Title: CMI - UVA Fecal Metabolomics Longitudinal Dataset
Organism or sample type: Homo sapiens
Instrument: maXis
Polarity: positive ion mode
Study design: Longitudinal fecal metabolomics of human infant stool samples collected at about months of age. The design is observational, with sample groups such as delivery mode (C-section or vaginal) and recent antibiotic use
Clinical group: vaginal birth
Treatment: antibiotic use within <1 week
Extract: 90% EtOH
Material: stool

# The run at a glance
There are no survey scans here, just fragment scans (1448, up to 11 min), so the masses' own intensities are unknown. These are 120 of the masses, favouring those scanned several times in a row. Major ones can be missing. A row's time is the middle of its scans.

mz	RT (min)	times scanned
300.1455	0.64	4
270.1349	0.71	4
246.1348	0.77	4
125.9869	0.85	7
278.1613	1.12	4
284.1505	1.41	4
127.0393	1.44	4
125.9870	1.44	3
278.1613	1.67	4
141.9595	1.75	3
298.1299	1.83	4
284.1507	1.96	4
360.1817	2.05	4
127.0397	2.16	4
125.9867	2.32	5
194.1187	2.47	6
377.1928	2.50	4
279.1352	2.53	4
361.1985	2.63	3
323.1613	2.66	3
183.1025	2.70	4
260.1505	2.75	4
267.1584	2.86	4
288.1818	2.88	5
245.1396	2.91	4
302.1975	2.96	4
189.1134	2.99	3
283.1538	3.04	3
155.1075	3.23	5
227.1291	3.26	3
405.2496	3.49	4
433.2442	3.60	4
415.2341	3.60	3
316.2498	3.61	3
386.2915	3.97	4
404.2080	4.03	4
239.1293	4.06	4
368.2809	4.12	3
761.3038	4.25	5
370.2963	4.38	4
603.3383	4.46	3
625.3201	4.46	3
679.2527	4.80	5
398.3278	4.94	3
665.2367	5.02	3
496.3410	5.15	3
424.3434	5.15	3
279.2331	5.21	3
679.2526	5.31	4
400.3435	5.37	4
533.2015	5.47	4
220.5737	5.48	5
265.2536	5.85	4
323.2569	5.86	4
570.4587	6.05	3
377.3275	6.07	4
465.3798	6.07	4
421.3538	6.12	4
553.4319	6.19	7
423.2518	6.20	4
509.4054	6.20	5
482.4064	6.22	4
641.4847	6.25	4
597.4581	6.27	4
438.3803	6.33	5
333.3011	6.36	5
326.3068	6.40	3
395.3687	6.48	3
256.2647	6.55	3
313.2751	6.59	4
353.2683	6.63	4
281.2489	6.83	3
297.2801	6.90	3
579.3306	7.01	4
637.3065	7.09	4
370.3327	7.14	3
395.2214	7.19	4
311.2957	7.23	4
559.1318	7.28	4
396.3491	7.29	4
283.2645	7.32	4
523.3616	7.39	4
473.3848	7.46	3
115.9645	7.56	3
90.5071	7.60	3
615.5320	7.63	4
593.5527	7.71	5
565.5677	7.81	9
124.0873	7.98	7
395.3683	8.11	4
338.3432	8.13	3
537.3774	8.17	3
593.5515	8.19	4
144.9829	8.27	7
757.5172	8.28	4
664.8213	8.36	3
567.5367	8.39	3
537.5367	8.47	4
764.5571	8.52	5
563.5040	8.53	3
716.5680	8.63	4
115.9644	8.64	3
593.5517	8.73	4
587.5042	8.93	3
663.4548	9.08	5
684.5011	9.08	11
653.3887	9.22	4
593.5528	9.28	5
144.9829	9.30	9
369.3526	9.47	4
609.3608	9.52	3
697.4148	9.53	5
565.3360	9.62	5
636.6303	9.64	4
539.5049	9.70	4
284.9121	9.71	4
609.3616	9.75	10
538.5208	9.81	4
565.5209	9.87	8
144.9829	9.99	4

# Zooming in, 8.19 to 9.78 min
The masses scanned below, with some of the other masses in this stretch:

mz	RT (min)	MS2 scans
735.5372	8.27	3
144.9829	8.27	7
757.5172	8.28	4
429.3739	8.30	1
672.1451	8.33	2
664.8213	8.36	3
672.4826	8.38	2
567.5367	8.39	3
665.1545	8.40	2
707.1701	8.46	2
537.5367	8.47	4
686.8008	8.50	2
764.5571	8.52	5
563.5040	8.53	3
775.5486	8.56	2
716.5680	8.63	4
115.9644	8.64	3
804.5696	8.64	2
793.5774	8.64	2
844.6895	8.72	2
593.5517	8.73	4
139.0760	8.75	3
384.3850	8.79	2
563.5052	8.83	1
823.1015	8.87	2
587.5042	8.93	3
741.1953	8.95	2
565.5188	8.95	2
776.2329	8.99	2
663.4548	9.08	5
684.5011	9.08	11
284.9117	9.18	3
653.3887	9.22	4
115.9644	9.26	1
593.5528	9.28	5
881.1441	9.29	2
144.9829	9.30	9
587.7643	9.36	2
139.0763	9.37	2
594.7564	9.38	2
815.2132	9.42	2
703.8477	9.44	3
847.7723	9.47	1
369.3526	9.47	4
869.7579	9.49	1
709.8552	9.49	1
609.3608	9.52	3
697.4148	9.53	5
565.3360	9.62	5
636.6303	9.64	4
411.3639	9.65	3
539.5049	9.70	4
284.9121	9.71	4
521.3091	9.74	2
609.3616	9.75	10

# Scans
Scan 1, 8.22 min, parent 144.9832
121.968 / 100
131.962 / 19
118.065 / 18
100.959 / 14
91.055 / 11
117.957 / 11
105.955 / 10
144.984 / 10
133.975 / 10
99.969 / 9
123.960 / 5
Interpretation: Tentative composition C5H2N2NaS+. This scan alone may not settle the call. Much of the strong signal is not assigned to this ion.

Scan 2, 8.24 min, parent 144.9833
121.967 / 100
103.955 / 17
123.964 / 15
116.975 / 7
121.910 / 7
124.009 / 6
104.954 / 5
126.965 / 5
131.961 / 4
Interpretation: Likely inorganic or metal-containing ion.

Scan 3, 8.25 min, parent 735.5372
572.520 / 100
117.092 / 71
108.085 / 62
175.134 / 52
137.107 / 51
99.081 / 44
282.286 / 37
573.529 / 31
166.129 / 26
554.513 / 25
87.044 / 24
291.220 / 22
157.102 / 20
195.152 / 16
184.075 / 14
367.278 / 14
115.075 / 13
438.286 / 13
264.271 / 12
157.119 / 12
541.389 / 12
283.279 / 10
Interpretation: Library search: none. No confident formula. Low-mass fragments fit 157.102 C12H13+, 87.044 C4H7O2+.

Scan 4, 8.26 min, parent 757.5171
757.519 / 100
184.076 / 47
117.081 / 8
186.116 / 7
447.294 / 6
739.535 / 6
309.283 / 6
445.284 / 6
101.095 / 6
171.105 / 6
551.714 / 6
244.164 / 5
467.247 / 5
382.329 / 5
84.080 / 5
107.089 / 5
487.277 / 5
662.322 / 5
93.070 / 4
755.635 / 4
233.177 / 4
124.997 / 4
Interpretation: Tentative composition C40H74N2O9P+.
Fragment ions: 84.080 C5H10N+; 93.070 C7H9+; 101.095 C6H13O+; 184.076 C12H10NO+; 382.329 C23H44NO3+; 487.277 C20H44N2O9P+; 757.519 C40H74N2O9P+ (precursor)
Ranked candidates for C40H73N2O9P [M+H]+: 0.12 SM(d17:2(4E,8Z)/5-iso PGF2VI), CCCCCCCCC=CCCC=CC(O)C(COP(=O)([O-])OCC[N+](C)(C)C)NC(=O)CC=CCC1C(O)CC(O)C1C=CC(O)CCCCC; 0.88 not listed

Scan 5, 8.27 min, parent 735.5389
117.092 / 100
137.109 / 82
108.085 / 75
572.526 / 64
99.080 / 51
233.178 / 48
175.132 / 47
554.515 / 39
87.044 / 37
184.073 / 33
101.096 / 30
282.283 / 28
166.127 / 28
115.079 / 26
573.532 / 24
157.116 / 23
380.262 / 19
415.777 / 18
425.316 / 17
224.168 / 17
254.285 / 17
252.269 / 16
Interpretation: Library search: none. No confident formula. Low-mass fragments fit 137.109 C8H13N2+, 87.044 C4H7O2+.

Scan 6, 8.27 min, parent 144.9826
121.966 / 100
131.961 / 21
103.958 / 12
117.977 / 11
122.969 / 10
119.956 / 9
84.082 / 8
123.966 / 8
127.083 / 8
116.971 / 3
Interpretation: Likely inorganic or metal-containing ion.

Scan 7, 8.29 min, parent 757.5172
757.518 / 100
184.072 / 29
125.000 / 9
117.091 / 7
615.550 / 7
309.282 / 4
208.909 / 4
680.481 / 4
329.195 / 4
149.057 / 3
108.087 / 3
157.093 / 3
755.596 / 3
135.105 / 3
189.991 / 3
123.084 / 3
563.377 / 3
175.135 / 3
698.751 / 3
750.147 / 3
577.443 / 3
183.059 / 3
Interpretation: Tentative composition C40H74N2O9P+.

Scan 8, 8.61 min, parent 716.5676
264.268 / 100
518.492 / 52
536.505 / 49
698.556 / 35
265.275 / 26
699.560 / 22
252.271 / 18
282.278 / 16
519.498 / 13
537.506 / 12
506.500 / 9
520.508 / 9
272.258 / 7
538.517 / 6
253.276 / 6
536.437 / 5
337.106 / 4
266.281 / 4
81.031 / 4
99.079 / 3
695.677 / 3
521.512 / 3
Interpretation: Likely formula C40H77NO9 ([M+H]+, ion C40H78NO9+).
Fragment ions: 252.271 C17H34N+; 264.268 C18H34N+; 272.258 C16H34NO2+; 282.278 C18H36NO+; 518.492 C34H64NO2+; 519.498 C38H63+; 520.508 C34H66NO2+; 536.505 C34H66NO3+; 538.517 C34H68NO3+; 698.556 C40H76NO8+ (loss of H2O)

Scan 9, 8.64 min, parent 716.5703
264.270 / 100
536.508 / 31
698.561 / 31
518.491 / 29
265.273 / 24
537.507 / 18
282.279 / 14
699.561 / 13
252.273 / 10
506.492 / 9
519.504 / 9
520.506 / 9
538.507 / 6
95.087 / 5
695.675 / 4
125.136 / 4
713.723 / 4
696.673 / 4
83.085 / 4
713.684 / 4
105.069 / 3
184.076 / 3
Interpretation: Likely formula C40H77NO9 ([M+H]+, ion C40H78NO9+). Likely class: Sphingolipids.
Fragment ions: 95.087 C7H11+; 264.270 C18H34N+; 282.279 C18H36NO+; 506.492 C33H64NO2+; 518.491 C34H64NO2+; 520.506 C34H66NO2+; 536.508 C34H66NO3+; 537.507 C38H65O+; 698.561 C40H76NO8+ (loss of H2O)

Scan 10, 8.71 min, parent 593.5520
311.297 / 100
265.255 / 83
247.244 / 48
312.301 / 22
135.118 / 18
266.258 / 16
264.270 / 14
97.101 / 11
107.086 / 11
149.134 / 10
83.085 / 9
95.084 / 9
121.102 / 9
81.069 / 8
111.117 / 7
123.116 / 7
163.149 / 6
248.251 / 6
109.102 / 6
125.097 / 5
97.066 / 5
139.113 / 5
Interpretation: Ion formula C38H73O4+; adduct and structure open. Likely class: Fatty Acyls.
Fragment ions: 81.069 C6H9+; 83.085 C6H11+; 97.066 C6H9O+; 97.101 C7H13+; 107.086 C8H11+; 109.102 C8H13+; 111.117 C8H15+; 121.102 C9H13+; 123.116 C9H15+; 125.097 C8H13O+; 135.118 C10H15+; 139.113 C9H15O+; 149.134 C11H17+; 163.149 C12H19+; 247.244 C18H31+; 265.255 C18H33O+; 311.297 C20H39O2+

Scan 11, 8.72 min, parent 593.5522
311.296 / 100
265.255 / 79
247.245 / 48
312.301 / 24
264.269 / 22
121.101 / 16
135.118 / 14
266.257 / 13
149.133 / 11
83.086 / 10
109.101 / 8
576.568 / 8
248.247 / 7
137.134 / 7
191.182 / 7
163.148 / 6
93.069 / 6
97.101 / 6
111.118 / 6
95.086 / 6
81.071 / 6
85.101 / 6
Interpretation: Ion formula C38H73O4+; adduct and structure open. Likely class: Fatty Acyls.
Fragment ions: 81.071 C6H9+; 83.086 C6H11+; 85.101 C6H13+; 95.086 C7H11+; 97.101 C7H13+; 109.101 C8H13+; 111.118 C8H15+; 121.101 C9H13+; 135.118 C10H15+; 137.134 C10H17+; 149.133 C11H17+; 163.148 C12H19+; 191.182 C14H23+; 265.255 C18H33O+; 311.296 C20H39O2+

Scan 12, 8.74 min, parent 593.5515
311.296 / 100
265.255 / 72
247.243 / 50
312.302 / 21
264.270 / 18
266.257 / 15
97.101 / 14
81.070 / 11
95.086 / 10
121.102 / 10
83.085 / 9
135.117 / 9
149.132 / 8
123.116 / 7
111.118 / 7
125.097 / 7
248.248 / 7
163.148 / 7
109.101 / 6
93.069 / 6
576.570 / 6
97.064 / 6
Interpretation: Ion formula C38H73O4+; adduct and structure open. Likely class: Fatty Acyls.
Fragment ions: 81.070 C6H9+; 83.085 C6H11+; 93.069 C7H9+; 95.086 C7H11+; 97.064 C6H9O+; 97.101 C7H13+; 109.101 C8H13+; 111.118 C8H15+; 121.102 C9H13+; 123.116 C9H15+; 125.097 C8H13O+; 135.117 C10H15+; 149.132 C11H17+; 163.148 C12H19+; 247.243 C18H31+; 265.255 C18H33O+; 311.296 C20H39O2+

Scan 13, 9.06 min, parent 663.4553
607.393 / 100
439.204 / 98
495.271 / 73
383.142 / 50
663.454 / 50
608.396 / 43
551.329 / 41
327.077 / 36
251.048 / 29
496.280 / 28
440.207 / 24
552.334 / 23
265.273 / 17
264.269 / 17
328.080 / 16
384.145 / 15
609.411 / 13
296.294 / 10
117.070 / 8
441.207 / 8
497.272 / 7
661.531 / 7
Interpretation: [M+H]+ of C42H63O4P. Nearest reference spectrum Tris(2,4-di-tert-butylphenyl)phosphate, CC(C)(C)c1ccc(OP(=O)(Oc2ccc(C(C)(C)C)cc2C(C)(C)C)Oc2ccc(C(C)(C)C)cc2C(C)(C)C)c(C(C)(C)C)c1; the fit is partial, so an isomer is as likely. Class: Organic acids and derivatives > Organic phosphoric acids and derivatives.
Fragment ions: 327.077 C18H16O4P+; 383.142 C22H24O4P+; 439.204 C26H32O4P+; 495.271 C30H40O4P+; 551.329 C34H48O4P+; 607.393 C38H56O4P+ (loss of C4H8); 663.454 C42H64O4P+ (precursor)

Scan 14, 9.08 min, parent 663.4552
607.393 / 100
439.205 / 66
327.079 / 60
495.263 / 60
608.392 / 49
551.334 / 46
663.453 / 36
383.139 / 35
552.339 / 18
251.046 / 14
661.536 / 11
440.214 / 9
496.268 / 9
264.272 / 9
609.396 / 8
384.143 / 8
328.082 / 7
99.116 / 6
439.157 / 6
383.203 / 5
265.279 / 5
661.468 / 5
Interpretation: [M+H]+ of C42H63O4P. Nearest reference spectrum Tris(2,4-di-tert-butylphenyl)phosphate, CC(C)(C)c1ccc(OP(=O)(Oc2ccc(C(C)(C)C)cc2C(C)(C)C)Oc2ccc(C(C)(C)C)cc2C(C)(C)C)c(C(C)(C)C)c1; the fit is partial, so an isomer is as likely.
Fragment ions: 383.139 C22H24O4P+; 439.205 C26H32O4P+; 495.263 C30H40O4P+; 551.334 C34H48O4P+; 607.393 C38H56O4P+ (loss of C4H8); 663.453 C42H64O4P+ (precursor)

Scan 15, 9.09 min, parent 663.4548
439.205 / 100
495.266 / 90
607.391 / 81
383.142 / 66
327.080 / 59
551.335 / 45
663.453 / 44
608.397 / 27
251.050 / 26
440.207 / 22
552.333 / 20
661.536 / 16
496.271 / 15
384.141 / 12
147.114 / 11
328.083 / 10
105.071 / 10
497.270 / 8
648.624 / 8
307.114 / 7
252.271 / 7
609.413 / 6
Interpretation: [M+H]+ of C42H63O4P. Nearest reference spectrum Tris(2,4-di-tert-butylphenyl)phosphate, CC(C)(C)c1ccc(OP(=O)(Oc2ccc(C(C)(C)C)cc2C(C)(C)C)Oc2ccc(C(C)(C)C)cc2C(C)(C)C)c(C(C)(C)C)c1; the fit is partial, so an isomer is as likely. Class: Organic acids and derivatives / Organic phosphoric acids and derivatives.
Fragment ions: 383.142 C22H24O4P+; 439.205 C26H32O4P+; 495.266 C30H40O4P+; 607.391 C38H56O4P+ (loss of C4H8); 663.453 C42H64O4P+ (precursor)

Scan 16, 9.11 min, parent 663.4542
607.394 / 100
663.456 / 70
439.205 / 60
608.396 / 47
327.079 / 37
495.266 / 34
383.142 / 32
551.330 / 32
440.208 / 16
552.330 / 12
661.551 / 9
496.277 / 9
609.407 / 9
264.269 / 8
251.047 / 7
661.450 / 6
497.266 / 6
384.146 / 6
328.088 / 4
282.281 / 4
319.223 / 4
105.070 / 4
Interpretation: Formula C42H63O4P, ion [M+H]+. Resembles Tris(2,4-di-tert-butylphenyl)phosphate (CC(C)(C)c1ccc(OP(=O)(Oc2ccc(C(C)(C)C)cc2C(C)(C)C)Oc2ccc(C(C)(C)C)cc2C(C)(C)C)c(C(C)(C)C)c1) but not peak for peak; possibly an isomer. Belongs to Organic acids and derivatives / Organic phosphoric acids and derivatives.
Fragment ions: 383.142 C22H24O4P+; 439.205 C26H32O4P+; 495.266 C30H40O4P+; 551.330 C34H48O4P+; 607.394 C38H56O4P+ (loss of C4H8)

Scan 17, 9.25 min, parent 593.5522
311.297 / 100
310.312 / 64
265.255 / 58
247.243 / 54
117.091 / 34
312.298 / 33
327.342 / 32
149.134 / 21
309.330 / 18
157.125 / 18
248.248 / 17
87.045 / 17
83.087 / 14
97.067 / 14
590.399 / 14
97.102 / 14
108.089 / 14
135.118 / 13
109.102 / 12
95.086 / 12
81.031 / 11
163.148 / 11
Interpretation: Ion formula C38H73O4+; adduct and structure open. Likely class: Fatty Acyls.
Fragment ions: 83.087 C6H11+; 87.045 C4H7O2+; 95.086 C7H11+; 97.102 C7H13+; 109.102 C8H13+; 117.091 C6H13O2+; 135.118 C10H15+; 149.134 C11H17+; 163.148 C12H19+; 247.243 C18H31+; 265.255 C18H33O+; 311.297 C20H39O2+

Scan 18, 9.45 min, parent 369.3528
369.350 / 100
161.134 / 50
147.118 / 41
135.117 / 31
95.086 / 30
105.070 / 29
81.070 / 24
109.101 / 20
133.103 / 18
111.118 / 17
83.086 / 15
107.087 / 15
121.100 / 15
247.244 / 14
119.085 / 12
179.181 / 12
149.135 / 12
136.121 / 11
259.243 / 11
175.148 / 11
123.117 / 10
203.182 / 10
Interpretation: Ion formula C27H45+; adduct and structure open.
Fragment ions: 81.070 C6H9+; 83.086 C6H11+; 95.086 C7H11+; 105.070 C8H9+; 107.087 C8H11+; 109.101 C8H13+; 111.118 C8H15+; 119.085 C9H11+; 121.100 C9H13+; 123.117 C9H15+; 133.103 C10H13+; 135.117 C10H15+; 147.118 C11H15+; 161.134 C12H17+; 175.148 C13H19+; 179.181 C13H23+; 247.244 C18H31+; 259.243 C19H31+; 369.350 C27H45+ (precursor)

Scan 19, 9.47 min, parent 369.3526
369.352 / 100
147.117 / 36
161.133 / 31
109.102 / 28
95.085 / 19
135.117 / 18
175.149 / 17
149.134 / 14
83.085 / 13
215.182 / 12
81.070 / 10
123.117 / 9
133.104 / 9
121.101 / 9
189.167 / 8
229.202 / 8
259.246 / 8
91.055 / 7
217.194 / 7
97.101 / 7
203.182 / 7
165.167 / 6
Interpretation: Ion formula C27H45+; adduct and structure open. Likely class: Steroids and steroid derivatives.
Fragment ions: 81.070 C6H9+; 83.085 C6H11+; 91.055 C7H7+; 95.085 C7H11+; 97.101 C7H13+; 109.102 C8H13+; 121.101 C9H13+; 123.117 C9H15+; 135.117 C10H15+; 147.117 C11H15+; 149.134 C11H17+; 161.133 C12H17+; 175.149 C13H19+; 217.194 C16H25+; 369.352 C27H45+ (precursor)

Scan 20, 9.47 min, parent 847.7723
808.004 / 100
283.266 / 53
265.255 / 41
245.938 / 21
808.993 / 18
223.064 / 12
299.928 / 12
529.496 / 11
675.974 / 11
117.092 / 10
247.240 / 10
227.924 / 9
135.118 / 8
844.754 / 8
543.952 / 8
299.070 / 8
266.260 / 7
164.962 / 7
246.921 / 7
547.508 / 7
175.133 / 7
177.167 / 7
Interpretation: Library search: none. No confident formula. Low-mass fragments fit 135.118 C10H15+.

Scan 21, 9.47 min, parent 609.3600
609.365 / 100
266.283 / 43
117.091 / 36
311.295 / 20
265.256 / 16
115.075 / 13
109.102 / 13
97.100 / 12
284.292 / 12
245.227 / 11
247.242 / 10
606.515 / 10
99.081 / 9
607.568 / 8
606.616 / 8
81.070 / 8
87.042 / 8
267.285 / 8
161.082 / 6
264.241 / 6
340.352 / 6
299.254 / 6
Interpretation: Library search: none. No confident formula. Low-mass fragments fit 109.102 C8H13+, 81.070 C6H9+.

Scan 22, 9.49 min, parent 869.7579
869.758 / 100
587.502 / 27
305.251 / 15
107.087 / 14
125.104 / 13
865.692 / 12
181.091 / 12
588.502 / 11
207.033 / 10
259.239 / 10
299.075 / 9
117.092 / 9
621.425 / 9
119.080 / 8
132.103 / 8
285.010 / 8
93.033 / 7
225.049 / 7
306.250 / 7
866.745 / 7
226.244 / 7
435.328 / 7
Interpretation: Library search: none. No confident formula. Low-mass fragments fit 132.103 C6H14NO2+, 117.092 C6H13O2+.

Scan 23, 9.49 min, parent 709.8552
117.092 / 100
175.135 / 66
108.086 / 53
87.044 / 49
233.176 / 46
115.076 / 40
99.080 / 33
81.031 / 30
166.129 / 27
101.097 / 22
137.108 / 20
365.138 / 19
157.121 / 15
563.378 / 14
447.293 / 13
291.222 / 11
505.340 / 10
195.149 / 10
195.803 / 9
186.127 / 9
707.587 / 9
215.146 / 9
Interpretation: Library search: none. No confident formula. Low-mass fragments fit 137.108 C8H13N2+, 87.044 C4H7O2+.

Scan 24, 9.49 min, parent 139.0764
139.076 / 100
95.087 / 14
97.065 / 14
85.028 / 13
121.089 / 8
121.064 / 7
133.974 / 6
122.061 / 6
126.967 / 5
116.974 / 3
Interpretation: Likely formula C8H10O2 ([M+H]+, ion C8H11O2+).
Fragment ions: 85.028 C4H5O2+ (loss of C4H6); 95.087 C7H11+ (loss of CO2); 97.065 C6H9O+ (loss of C2H2O); 121.064 C8H9O+ (loss of H2O); 139.076 C8H11O2+ (precursor)
Ranked candidates for C8H10O2 [M+H]+: 0.33 3-Acetyl-2,5-dimethylfuran, CC(=O)c1cc(C)oc1C; 0.04 hexa-1,3,4-trienyl acetate, CC=C=CC=COC(C)=O; 0.03 1,3-dimethyl-2-oxabicyclo[4.1.0]hept-3-en-5-one, CC1=CC(=O)C2CC2(C)O1; 0.60 not listed

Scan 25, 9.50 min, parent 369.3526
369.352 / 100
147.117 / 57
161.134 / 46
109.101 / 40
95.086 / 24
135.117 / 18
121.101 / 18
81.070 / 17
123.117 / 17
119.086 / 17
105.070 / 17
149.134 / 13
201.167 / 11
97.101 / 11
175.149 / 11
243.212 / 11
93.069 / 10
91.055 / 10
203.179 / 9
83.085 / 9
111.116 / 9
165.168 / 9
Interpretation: Ion formula C27H45+; adduct and structure open. Likely class: Steroids and steroid derivatives.
Fragment ions: 81.070 C6H9+; 83.085 C6H11+; 91.055 C7H7+; 95.086 C7H11+; 97.101 C7H13+; 105.070 C8H9+; 109.101 C8H13+; 111.116 C8H15+; 119.086 C9H11+; 121.101 C9H13+; 123.117 C9H15+; 135.117 C10H15+; 147.117 C11H15+; 161.134 C12H17+; 175.149 C13H19+; 203.179 C15H23+; 243.212 C18H27+; 369.352 C27H45+ (precursor)

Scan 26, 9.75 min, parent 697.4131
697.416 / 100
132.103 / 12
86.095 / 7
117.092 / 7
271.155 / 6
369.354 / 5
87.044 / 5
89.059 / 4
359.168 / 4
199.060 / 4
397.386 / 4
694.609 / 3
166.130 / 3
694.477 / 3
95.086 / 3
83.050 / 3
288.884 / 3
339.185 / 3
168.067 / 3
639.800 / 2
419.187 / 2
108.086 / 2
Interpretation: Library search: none. No confident formula. Low-mass fragments fit 132.103 C6H14NO2+, 95.086 C7H11+, 89.059 C4H9O2+, 87.044 C4H7O2+. Often a marker: 89.059 (polyethylene glycol unit); isomers are possible.

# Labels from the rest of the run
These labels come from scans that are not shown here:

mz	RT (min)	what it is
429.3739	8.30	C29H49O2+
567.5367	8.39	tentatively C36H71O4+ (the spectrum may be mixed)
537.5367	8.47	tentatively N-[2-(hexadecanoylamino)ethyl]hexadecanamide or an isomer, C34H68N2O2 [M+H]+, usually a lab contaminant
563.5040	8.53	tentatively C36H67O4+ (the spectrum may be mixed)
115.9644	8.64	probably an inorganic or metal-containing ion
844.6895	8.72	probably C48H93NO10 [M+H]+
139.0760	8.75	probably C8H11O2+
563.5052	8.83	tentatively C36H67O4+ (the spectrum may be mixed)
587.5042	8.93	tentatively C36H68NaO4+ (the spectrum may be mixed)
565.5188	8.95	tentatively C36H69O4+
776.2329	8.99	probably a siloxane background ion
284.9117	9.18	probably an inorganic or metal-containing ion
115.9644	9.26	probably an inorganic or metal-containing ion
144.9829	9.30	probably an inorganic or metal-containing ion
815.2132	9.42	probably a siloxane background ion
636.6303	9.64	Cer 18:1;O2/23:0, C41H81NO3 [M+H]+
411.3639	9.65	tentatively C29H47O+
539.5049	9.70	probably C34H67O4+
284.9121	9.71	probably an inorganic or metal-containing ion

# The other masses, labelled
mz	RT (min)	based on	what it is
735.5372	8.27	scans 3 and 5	unknown
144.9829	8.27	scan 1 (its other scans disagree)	tentatively C5H2N2NaS+ (the spectrum may be mixed)
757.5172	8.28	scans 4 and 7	tentatively C40H74N2O9P+
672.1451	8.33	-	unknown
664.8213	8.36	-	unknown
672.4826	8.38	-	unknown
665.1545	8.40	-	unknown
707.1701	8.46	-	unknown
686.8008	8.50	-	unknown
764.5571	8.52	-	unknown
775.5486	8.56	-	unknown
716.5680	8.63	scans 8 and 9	probably C40H77NO9 [M+H]+
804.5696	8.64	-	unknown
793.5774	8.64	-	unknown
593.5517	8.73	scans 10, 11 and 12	C38H73O4+
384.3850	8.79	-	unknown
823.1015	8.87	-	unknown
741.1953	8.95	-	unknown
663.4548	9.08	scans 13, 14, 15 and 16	tentatively Tris(2,4-di-tert-butylphenyl)phosphate or an isomer, C42H63O4P [M+H]+, usually a lab contaminant
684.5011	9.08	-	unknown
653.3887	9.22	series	likely a PEG-type polymer or detergent, one of a series 44.026 Da apart in neutral mass
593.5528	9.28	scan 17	C38H73O4+
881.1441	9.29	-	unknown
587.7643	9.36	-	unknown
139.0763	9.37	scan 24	probably C8H10O2 [M+H]+
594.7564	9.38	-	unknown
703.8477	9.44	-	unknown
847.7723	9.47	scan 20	unknown
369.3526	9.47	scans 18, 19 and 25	C27H45+
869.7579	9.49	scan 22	unknown
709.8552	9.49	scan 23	unknown
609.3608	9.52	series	likely a PEG-type polymer or detergent, one of a series 44.026 Da apart in neutral mass
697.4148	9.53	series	likely a PEG-type polymer or detergent, one of a series 44.026 Da apart in neutral mass
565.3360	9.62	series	likely a PEG-type polymer or detergent, one of a series 44.026 Da apart in neutral mass
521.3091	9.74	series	likely a PEG-type polymer or detergent, one of a series 44.026 Da apart in neutral mass
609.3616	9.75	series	likely a PEG-type polymer or detergent, one of a series 44.026 Da apart in neutral mass